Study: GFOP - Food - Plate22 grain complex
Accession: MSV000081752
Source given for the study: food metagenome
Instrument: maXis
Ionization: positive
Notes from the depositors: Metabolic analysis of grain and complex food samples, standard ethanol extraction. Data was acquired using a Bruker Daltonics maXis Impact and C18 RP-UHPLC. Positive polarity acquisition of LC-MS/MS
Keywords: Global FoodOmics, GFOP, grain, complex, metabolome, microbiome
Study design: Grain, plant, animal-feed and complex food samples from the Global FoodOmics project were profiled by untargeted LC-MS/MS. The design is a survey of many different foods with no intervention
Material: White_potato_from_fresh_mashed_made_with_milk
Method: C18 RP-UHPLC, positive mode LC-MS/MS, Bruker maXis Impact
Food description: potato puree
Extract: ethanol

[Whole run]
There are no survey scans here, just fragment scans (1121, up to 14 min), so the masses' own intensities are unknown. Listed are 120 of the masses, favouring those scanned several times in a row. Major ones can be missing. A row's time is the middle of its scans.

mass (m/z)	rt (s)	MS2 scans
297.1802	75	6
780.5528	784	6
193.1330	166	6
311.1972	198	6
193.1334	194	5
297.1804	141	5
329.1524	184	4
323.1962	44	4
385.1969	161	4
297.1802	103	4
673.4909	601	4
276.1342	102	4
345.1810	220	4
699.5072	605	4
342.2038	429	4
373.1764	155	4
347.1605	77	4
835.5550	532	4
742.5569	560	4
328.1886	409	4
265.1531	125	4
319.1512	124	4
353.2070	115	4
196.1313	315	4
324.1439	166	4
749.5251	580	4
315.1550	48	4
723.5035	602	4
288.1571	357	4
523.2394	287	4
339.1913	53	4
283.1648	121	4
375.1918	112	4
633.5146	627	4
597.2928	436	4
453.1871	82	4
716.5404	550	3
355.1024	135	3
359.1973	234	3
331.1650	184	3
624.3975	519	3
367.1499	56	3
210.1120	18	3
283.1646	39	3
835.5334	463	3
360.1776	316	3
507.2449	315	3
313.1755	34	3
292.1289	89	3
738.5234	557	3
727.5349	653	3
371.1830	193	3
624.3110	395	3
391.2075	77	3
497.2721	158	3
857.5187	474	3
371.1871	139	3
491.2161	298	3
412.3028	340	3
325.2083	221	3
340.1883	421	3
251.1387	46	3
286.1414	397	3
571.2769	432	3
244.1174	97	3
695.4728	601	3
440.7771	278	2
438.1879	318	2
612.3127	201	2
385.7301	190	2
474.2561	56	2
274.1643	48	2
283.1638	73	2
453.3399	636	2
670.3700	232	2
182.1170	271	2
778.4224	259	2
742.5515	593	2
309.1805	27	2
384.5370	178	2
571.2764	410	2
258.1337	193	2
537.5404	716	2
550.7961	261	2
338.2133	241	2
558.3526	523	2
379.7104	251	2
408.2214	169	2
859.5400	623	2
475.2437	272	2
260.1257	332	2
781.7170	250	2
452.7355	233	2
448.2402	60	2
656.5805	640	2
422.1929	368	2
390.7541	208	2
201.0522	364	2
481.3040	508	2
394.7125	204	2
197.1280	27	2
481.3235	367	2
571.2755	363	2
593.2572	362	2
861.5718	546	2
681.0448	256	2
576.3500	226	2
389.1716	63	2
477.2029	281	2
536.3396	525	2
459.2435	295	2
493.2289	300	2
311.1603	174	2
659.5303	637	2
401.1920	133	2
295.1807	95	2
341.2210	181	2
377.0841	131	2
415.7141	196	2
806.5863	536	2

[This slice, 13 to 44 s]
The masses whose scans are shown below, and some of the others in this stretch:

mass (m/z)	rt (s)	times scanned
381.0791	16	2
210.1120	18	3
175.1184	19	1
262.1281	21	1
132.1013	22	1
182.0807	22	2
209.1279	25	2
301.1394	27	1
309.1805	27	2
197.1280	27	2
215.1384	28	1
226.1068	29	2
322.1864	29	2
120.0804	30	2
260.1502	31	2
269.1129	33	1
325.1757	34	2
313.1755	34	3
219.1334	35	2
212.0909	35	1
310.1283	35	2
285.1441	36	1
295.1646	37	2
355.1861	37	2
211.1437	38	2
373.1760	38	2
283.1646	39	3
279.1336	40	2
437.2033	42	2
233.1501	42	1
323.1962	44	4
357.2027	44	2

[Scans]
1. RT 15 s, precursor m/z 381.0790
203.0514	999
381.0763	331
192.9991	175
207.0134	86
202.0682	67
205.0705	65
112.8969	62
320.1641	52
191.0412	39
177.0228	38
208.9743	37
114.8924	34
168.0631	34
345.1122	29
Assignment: Best ion formula, uncertain: C15H18NaO10+. A better scan would help confirm this. (p = 0.76).
Peak formulas, by exact mass: 192.9991 C5H5O8+; 203.0514 C6H12NaO6+; 205.0705 C8H13O6+; 207.0134 C6H7O8+; 381.0763 C15H18NaO10+ (precursor)

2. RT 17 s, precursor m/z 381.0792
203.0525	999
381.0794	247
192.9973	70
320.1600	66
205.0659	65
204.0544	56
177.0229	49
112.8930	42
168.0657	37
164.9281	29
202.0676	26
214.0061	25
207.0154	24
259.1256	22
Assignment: Best ion formula, uncertain: C15H18NaO10+. A better scan would help confirm this. (p = 0.76).
Peak formulas, by exact mass: 192.9973 C5H5O8+; 381.0794 C15H18NaO10+ (precursor)

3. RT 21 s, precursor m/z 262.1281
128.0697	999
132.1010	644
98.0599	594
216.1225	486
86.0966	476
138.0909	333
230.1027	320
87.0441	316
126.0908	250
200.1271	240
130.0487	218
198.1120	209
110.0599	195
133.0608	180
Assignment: Likely formula C11H19NO6 ([M+H]+, ion C11H20NO6+). (p = 0.92).
Peak formulas, by exact mass: 86.0966 C5H12N+; 87.0441 C4H7O2+; 98.0599 C5H8NO+; 110.0599 C6H8NO+; 126.0908 C7H12NO+; 128.0697 C6H10NO2+; 130.0487 C5H8NO3+; 132.1010 C6H14NO2+; 138.0909 C8H12NO+; 198.1120 C10H16NO3+ loss of CH2O2 + H2O; 200.1271 C10H18NO3+ loss of CH2O3; 216.1225 C10H18NO4+ loss of CH2O2; 230.1027 C10H16NO5+ loss of CH4O

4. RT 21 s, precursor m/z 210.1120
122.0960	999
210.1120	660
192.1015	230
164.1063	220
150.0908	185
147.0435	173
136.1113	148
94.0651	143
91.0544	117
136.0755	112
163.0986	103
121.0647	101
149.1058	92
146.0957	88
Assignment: Composition C11H16NO3+; not identified further. (p = 0.99).
Peak formulas, by exact mass: 91.0544 C7H7+; 94.0651 C6H8N+; 121.0647 C8H9O+ loss of C3H7NO2; 122.0960 C8H12N+ loss of C3H4O3; 136.0755 C8H10NO+ loss of C3H6O2; 136.1113 C9H14N+ loss of C2H2O3; 146.0957 C10H12N+ loss of CH2O2 + H2O; 147.0435 C9H7O2+; 150.0908 C9H12NO+ loss of C2H4O2; 164.1063 C10H14NO+ loss of CH2O2; 192.1015 C11H14NO2+ loss of H2O; 210.1120 C11H16NO3+ (precursor)

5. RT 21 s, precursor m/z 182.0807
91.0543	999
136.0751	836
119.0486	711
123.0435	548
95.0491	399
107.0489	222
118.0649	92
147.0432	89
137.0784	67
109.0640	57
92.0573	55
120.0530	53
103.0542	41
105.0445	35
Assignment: Tyrosine, NC(Cc1ccc(O)cc1)C(=O)O; C9H11NO3, [M+H]+. No standard was run. (p = 0.90).
Chance of each structure for C9H11NO3 [M+H]+: 0.90 Tyrosine, NC(Cc1ccc(O)cc1)C(=O)O; 0.10 none of these
Peak formulas, by exact mass: 91.0543 C7H7+ benzyl/tropylium; 95.0491 C6H7O+ loss of C3H5NO2; 103.0542 C8H7+ loss of CH5NO3; 107.0489 C7H7O+ hydroxybenzyl; 109.0640 C7H9O+ loss of C2H3NO2; 118.0649 C8H8N+ loss of CH2O2 + H2O; 119.0486 C8H7O+ loss of CH5NO2; 123.0435 C7H7O2+ loss of C2H5NO; 136.0751 C8H10NO+ tyrosine immonium; 147.0432 C9H7O2+ loss of H2O + NH3

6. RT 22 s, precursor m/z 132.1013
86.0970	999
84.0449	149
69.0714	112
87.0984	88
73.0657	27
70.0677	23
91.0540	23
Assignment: Tentatively Leucine, CC(C)CC(N)C(=O)O or a related isomer (C6H13NO2, [M+H]+). (p = 0.63).
Peak formulas, by exact mass: 69.0714 C5H9+ loss of CH5NO2; 84.0449 C4H6NO+; 86.0970 C5H12N+ loss of CH2O2

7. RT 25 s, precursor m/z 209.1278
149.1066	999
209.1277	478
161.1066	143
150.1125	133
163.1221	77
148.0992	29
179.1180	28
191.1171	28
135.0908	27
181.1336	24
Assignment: Composition C11H17N2O2+; not identified further. (p = 1.00).
Peak formulas, by exact mass: 149.1066 C9H13N2+ loss of C2H4O2; 161.1066 C10H13N2+ loss of CH4O2; 163.1221 C10H15N2+ loss of CH2O2; 209.1277 C11H17N2O2+ (precursor)

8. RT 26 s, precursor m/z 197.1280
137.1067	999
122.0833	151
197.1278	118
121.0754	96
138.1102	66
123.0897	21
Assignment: Best ion formula, uncertain: C10H17N2O2+. (p = 0.73).
Peak formulas, by exact mass: 121.0754 C7H9N2+ loss of C3H8O2; 137.1067 C8H13N2+ loss of C2H4O2; 197.1278 C10H17N2O2+ (precursor)

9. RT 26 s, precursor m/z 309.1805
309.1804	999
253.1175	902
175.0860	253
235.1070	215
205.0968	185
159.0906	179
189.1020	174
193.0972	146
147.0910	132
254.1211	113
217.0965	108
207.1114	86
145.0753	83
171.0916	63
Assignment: Probably not a sample metabolite as such: calcium adduct ion, CaC15H29N2O2+. (p = 0.54)

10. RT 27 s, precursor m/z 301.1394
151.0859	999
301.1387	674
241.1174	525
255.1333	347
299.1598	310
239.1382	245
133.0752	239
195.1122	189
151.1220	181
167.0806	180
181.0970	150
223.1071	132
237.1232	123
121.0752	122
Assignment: Best ion formula, uncertain: C13H21N2O6+. (p = 0.89).
Peak formulas, by exact mass: 121.0752 C7H9N2+; 133.0752 C8H9N2+; 151.0859 C8H11N2O+; 151.1220 C9H15N2+; 167.0806 C8H11N2O2+; 181.0970 C9H13N2O2+; 195.1122 C10H15N2O2+; 223.1071 C11H15N2O3+ loss of C2H6O3; 237.1232 C12H17N2O3+ loss of CH2O2 + H2O; 239.1382 C12H19N2O3+ loss of CH2O3; 241.1174 C11H17N2O4+ loss of C2H4O2; 255.1333 C12H19N2O4+ loss of CH2O2; 301.1387 C13H21N2O6+ (precursor)

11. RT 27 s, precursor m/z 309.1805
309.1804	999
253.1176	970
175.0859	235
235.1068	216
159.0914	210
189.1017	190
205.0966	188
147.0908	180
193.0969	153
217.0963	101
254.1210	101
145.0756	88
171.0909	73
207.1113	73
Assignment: Probably not a sample metabolite as such: calcium adduct ion, CaC15H29N2O2+. (p = 0.54)

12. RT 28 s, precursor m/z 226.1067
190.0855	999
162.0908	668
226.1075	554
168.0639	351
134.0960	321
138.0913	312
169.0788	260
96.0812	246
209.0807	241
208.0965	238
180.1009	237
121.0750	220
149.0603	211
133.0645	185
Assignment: Composition C11H16NO4+; not identified further. (p = 0.99).
Peak formulas, by exact mass: 96.0812 C6H10N+; 133.0645 C9H9O+ loss of C2H7NO3; 134.0960 C9H12N+ loss of C2H4O4; 138.0913 C8H12NO+ loss of C3H4O3; 149.0603 C9H9O2+ loss of C2H7NO2; 162.0908 C10H12NO+ loss of CH2O2 + H2O; 168.0639 C8H10NO3+ loss of C3H6O; 180.1009 C10H14NO2+ loss of CH2O2; 190.0855 C11H12NO2+ loss of 2 H2O; 208.0965 C11H14NO3+ loss of H2O; 209.0807 C11H13O4+ loss of NH3; 226.1075 C11H16NO4+ (precursor)

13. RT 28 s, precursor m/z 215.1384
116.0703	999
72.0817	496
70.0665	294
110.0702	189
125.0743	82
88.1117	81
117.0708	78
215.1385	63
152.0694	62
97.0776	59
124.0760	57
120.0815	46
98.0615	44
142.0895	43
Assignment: [M+H]+ of C10H18N2O3; probably Valylproline, CC(C)C(N)C(=O)N1CCCC1C(=O)O or a near isomer. (p = 0.74).
Peak formulas, by exact mass: 70.0665 C4H8N+; 72.0817 C4H10N+; 88.1117 C5H14N+; 97.0776 C5H9N2+; 98.0615 C5H8NO+; 116.0703 C5H10NO2+ loss of C5H9NO; 120.0815 C8H10N+; 124.0760 C7H10NO+ loss of C3H9NO2; 152.0694 C8H10NO2+; 215.1385 C10H19N2O3+ (precursor)

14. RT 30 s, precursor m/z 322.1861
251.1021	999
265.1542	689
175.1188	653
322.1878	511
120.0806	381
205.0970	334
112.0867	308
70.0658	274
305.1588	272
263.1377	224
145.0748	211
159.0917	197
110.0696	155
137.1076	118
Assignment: Tentatively N=C(N)NCCCC(NC(=O)C(N)Cc1ccccc1)C(=O)O or a related isomer (C15H23N5O3, [M+H]+). (p = 0.58).
Chance of each structure for C15H23N5O3 [M+H]+: 0.38 N=C(N)NCCCC(NC(=O)C(N)Cc1ccccc1)C(=O)O; 0.62 none of these
Peak formulas, by exact mass: 70.0658 C4H8N+; 110.0696 C5H8N3+; 112.0867 C5H10N3+; 120.0806 C8H10N+; 137.1076 C8H13N2+; 145.0748 C9H9N2+; 159.0917 C10H11N2+; 175.1188 C6H15N4O2+; 205.0970 C11H13N2O2+; 263.1377 C14H19N2O3+ loss of CH5N3; 265.1542 C14H21N2O3+ loss of CH3N3; 305.1588 C15H21N4O3+ loss of NH3; 322.1878 C15H24N5O3+ (precursor)

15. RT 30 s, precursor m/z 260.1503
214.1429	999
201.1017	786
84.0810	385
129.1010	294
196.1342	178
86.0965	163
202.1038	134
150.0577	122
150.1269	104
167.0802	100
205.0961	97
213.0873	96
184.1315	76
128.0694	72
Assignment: Best ion formula, uncertain: C12H22NO5+. (p = 0.79).
Peak formulas, by exact mass: 84.0810 C5H10N+; 86.0965 C5H12N+; 128.0694 C6H10NO2+; 150.1269 C10H16N+; 184.1315 C10H18NO2+ loss of C2H4O3; 196.1342 C11H18NO2+ loss of CH2O2 + H2O; 214.1429 C11H20NO3+ loss of CH2O2

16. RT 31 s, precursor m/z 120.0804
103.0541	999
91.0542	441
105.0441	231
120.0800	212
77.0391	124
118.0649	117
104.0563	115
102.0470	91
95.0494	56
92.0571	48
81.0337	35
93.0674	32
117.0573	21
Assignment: Composition C8H10N+; not identified further. (p = 1.00).
Peak formulas, by exact mass: 77.0391 C6H5+ loss of C2H5N; 91.0542 C7H7+ loss of CH3N; 103.0541 C8H7+ loss of NH3; 120.0800 C8H10N+ (precursor)

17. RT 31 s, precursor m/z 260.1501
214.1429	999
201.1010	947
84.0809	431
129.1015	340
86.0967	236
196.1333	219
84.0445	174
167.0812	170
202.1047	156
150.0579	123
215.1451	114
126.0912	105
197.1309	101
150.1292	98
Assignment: Best ion formula, uncertain: C12H22NO5+. (p = 0.79).
Peak formulas, by exact mass: 84.0445 C4H6NO+; 84.0809 C5H10N+; 86.0967 C5H12N+; 126.0912 C7H12NO+; 196.1333 C11H18NO2+ loss of CH2O2 + H2O; 214.1429 C11H20NO3+ loss of CH2O2

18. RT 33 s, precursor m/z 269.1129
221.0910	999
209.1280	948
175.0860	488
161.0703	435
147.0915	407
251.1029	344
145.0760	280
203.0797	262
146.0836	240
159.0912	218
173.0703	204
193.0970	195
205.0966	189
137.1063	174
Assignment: Likely formula C12H16N2O5 ([M+H]+, ion C12H17N2O5+). (p = 0.77).
Peak formulas, by exact mass: 137.1063 C8H13N2+; 145.0760 C9H9N2+; 147.0915 C9H11N2+; 159.0912 C10H11N2+; 161.0703 C9H9N2O+; 173.0703 C10H9N2O+; 175.0860 C10H11N2O+ loss of C2H6O4; 193.0970 C10H13N2O2+ loss of C2H4O3; 203.0797 C11H11N2O2+; 205.0966 C11H13N2O2+ loss of CH2O2 + H2O; 221.0910 C11H13N2O3+ loss of CH4O2; 251.1029 C12H15N2O4+ loss of H2O

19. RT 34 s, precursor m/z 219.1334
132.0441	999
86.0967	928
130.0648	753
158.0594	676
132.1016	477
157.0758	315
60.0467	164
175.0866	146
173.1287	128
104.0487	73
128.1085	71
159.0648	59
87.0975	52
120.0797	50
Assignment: Composition C9H19N2O4+; not identified further. Much of the strong signal is not assigned to this ion.

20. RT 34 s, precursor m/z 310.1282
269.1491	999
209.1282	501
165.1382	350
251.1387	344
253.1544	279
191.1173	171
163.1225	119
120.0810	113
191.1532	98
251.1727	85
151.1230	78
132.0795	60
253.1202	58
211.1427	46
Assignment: Best ion formula, uncertain: C15H20NO6+. A better scan would help confirm this. Much of the strong signal is not assigned to this ion.

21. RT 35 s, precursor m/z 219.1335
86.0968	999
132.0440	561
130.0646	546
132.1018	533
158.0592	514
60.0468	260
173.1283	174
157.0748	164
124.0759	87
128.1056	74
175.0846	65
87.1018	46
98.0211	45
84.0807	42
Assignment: Likely formula C9H18N2O4 ([M+H]+, ion C9H19N2O4+). (p = 0.96).
Chance of each structure for C9H18N2O4 [M+H]+: 0.19 Serylleucine, CC(C)CC(NC(=O)C(N)CO)C(=O)O; 0.06 Ser-Ile, CCC(C)C(NC(=O)C(N)CO)C(=O)O; 0.03 Leu-Ser, CC(C)CC(N)C(=O)NC(CO)C(=O)O; 0.72 none of these
Peak formulas, by exact mass: 84.0807 C5H10N+; 86.0968 C5H12N+; 124.0759 C7H10NO+; 128.1056 C7H14NO+ loss of C2H5NO3; 130.0646 C9H8N+; 132.1018 C6H14NO2+ loss of C3H5NO2; 173.1283 C8H17N2O2+ loss of CH2O2

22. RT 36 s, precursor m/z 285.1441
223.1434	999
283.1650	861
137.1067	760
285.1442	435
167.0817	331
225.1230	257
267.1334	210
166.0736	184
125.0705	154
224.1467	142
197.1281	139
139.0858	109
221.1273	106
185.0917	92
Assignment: Best ion formula, uncertain: C13H21N2O5+. (p = 0.53).
Peak formulas, by exact mass: 125.0705 C6H9N2O+; 137.1067 C8H13N2+; 139.0858 C7H11N2O+; 167.0817 C8H11N2O2+; 185.0917 C8H13N2O3+; 197.1281 C10H17N2O2+ loss of C3H4O3; 221.1273 C12H17N2O2+ loss of CH2O2 + H2O; 223.1434 C12H19N2O2+ loss of CH2O3; 225.1230 C11H17N2O3+ loss of C2H4O2; 267.1334 C13H19N2O4+ loss of H2O; 285.1442 C13H21N2O5+ (precursor)

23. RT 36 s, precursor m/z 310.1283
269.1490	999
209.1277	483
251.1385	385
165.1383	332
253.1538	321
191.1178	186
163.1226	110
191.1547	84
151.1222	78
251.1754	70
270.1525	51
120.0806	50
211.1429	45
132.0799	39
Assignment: Best ion formula, uncertain: C15H20NO6+. A better scan would help confirm this. Much of the strong signal is not assigned to this ion.

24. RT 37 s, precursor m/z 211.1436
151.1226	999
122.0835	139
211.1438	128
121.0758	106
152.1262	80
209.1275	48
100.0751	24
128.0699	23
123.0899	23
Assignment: Likely formula C11H18N2O2 ([M+H]+, ion C11H19N2O2+). (p = 0.81).
Peak formulas, by exact mass: 121.0758 C7H9N2+ loss of C4H10O2; 151.1226 C9H15N2+ loss of C2H4O2; 211.1438 C11H19N2O2+ (precursor)

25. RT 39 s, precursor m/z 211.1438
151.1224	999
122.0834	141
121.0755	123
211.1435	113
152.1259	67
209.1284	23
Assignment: Likely formula C11H18N2O2 ([M+H]+, ion C11H19N2O2+). (p = 0.82).
Peak formulas, by exact mass: 121.0755 C7H9N2+ loss of C4H10O2; 151.1224 C9H15N2+ loss of C2H4O2; 211.1435 C11H19N2O2+ (precursor)

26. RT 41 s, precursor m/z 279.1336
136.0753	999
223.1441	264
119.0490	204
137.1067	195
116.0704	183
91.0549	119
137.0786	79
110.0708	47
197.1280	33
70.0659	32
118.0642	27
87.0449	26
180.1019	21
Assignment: tyrosyl-proline, NC(Cc1ccc(O)cc1)C(=O)N1CCCC1C(=O)O or a close isomer (C14H18N2O4, [M+H]+). (p = 0.92). Class: Carboxylic acids and derivatives.
Peak formulas, by exact mass: 91.0549 C7H7+; 116.0704 C5H10NO2+; 119.0490 C8H7O+; 136.0753 C8H10NO+; 137.1067 C8H13N2+; 223.1441 C12H19N2O2+ loss of C2O2

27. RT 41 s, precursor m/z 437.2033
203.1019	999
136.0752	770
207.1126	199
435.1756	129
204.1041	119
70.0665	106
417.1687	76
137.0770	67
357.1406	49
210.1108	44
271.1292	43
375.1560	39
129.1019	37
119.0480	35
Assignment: Likely formula C20H28N4O7 ([M+H]+, ion C20H29N4O7+). (p = 0.95). Class: Polypeptides.
Peak formulas, by exact mass: 70.0665 C4H8N+; 136.0752 C8H10NO+; 203.1019 C8H15N2O4+; 207.1126 C11H15N2O2+; 210.1108 C11H16NO3+

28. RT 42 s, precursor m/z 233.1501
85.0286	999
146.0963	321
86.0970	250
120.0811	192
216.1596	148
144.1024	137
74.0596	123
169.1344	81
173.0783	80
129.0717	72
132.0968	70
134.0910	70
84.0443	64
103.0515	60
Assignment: Composition C10H21N2O4+; not identified further. (p = 1.00).
Peak formulas, by exact mass: 74.0596 C3H8NO+; 84.0443 C4H6NO+; 85.0286 C4H5O2+; 86.0970 C5H12N+; 103.0515 C3H7N2O2+; 120.0811 C8H10N+; 144.1024 C7H14NO2+ loss of C3H7NO2; 169.1344 C9H17N2O+ loss of CH2O2 + H2O; 173.0783 C8H13O4+ loss of C2H8N2

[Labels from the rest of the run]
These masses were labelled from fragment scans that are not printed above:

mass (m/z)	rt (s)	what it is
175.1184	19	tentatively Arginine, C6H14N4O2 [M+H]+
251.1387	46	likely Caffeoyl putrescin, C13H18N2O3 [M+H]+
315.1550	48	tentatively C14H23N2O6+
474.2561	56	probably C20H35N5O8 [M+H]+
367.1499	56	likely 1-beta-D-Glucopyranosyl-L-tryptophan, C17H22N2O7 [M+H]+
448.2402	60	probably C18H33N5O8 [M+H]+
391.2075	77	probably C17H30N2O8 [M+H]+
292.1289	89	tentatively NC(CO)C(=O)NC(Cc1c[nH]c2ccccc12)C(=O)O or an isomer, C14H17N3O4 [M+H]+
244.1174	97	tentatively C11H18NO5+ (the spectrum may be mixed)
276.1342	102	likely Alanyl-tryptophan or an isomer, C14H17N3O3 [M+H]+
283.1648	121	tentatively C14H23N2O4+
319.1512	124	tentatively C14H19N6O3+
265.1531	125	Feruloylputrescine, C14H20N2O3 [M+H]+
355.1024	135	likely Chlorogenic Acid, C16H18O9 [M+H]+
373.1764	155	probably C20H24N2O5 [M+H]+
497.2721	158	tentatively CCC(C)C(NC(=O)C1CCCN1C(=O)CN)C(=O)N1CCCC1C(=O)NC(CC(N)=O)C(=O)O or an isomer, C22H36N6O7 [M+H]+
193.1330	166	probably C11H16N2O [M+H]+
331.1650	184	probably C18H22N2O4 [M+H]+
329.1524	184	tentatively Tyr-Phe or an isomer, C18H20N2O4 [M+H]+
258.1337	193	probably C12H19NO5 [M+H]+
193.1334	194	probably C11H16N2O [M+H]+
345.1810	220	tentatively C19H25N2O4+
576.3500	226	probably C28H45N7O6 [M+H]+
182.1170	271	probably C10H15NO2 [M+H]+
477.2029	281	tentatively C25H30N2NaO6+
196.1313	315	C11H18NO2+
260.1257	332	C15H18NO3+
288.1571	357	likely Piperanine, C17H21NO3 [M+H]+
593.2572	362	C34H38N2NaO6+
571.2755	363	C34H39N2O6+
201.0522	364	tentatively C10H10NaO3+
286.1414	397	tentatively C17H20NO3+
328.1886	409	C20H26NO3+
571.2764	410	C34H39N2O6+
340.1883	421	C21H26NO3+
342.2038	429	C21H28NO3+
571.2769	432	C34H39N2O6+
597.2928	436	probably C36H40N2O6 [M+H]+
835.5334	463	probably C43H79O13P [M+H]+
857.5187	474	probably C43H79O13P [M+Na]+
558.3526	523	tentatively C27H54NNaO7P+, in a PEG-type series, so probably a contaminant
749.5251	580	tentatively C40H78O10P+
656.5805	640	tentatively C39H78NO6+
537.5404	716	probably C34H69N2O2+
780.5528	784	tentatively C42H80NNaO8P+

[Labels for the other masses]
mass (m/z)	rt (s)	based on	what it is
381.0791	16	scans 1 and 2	tentatively C15H18NaO10+
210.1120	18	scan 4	C11H16NO3+
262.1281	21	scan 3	probably C11H19NO6 [M+H]+
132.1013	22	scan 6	tentatively Leucine or an isomer, C6H13NO2 [M+H]+
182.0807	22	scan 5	Tyrosine, C9H11NO3 [M+H]+
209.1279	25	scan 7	C11H17N2O2+
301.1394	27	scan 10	tentatively C13H21N2O6+
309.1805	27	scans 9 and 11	probably a calcium adduct ion
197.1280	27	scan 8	tentatively C10H17N2O2+
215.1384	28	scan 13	likely Valylproline or an isomer, C10H18N2O3 [M+H]+
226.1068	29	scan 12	C11H16NO4+
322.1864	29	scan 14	tentatively N=C(N)NCCCC(NC(=O)C(N)Cc1ccccc1)C(=O)O or an isomer, C15H23N5O3 [M+H]+
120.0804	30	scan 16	C8H10N+
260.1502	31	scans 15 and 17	tentatively C12H22NO5+
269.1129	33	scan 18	probably C12H16N2O5 [M+H]+
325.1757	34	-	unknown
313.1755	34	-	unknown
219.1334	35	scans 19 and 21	probably C9H18N2O4 [M+H]+
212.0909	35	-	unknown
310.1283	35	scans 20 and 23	tentatively C15H20NO6+ (the spectrum may be mixed)
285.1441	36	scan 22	tentatively C13H21N2O5+
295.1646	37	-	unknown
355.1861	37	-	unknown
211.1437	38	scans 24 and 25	probably C11H18N2O2 [M+H]+
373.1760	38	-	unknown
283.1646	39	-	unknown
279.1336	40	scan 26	tyrosyl-proline or an isomer, C14H18N2O4 [M+H]+
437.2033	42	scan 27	probably C20H28N4O7 [M+H]+
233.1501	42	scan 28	C10H21N2O4+
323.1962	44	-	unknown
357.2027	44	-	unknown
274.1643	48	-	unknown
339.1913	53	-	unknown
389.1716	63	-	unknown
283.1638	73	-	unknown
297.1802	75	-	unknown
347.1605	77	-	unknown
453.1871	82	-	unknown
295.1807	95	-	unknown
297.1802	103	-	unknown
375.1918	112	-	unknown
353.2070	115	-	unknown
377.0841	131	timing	probably [M+Na]+ of the molecule that gives 355.1024 (likely Chlorogenic Acid)
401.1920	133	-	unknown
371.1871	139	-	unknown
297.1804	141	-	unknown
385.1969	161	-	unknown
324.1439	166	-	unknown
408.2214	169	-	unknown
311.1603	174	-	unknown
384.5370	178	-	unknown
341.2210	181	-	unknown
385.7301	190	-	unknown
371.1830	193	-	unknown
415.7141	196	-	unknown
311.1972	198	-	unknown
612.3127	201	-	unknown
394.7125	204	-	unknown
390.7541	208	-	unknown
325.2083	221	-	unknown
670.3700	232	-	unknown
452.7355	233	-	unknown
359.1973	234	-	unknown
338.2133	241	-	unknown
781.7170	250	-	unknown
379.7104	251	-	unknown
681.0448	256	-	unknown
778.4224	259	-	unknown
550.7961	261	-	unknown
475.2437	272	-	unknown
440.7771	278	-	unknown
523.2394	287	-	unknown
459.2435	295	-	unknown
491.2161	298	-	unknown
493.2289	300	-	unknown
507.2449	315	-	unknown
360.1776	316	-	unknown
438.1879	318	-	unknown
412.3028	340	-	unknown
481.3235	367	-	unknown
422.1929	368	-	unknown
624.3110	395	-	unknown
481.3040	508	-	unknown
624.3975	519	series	likely a PEG-type polymer or detergent, in a series 44.026 Da apart in neutral mass
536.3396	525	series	likely a PEG-type polymer or detergent, in a series 44.026 Da apart in neutral mass
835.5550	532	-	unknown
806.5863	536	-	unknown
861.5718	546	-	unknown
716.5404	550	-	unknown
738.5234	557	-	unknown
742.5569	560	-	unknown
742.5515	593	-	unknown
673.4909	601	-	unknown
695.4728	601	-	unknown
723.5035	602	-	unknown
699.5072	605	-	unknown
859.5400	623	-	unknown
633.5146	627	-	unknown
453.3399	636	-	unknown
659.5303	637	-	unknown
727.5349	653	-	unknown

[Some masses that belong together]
- At 135 s, 2 masses probably come from one molecule, likely Chlorogenic Acid (C16H18O9): 355.1024 [M+H]+ and 377.0841 [M+Na]+.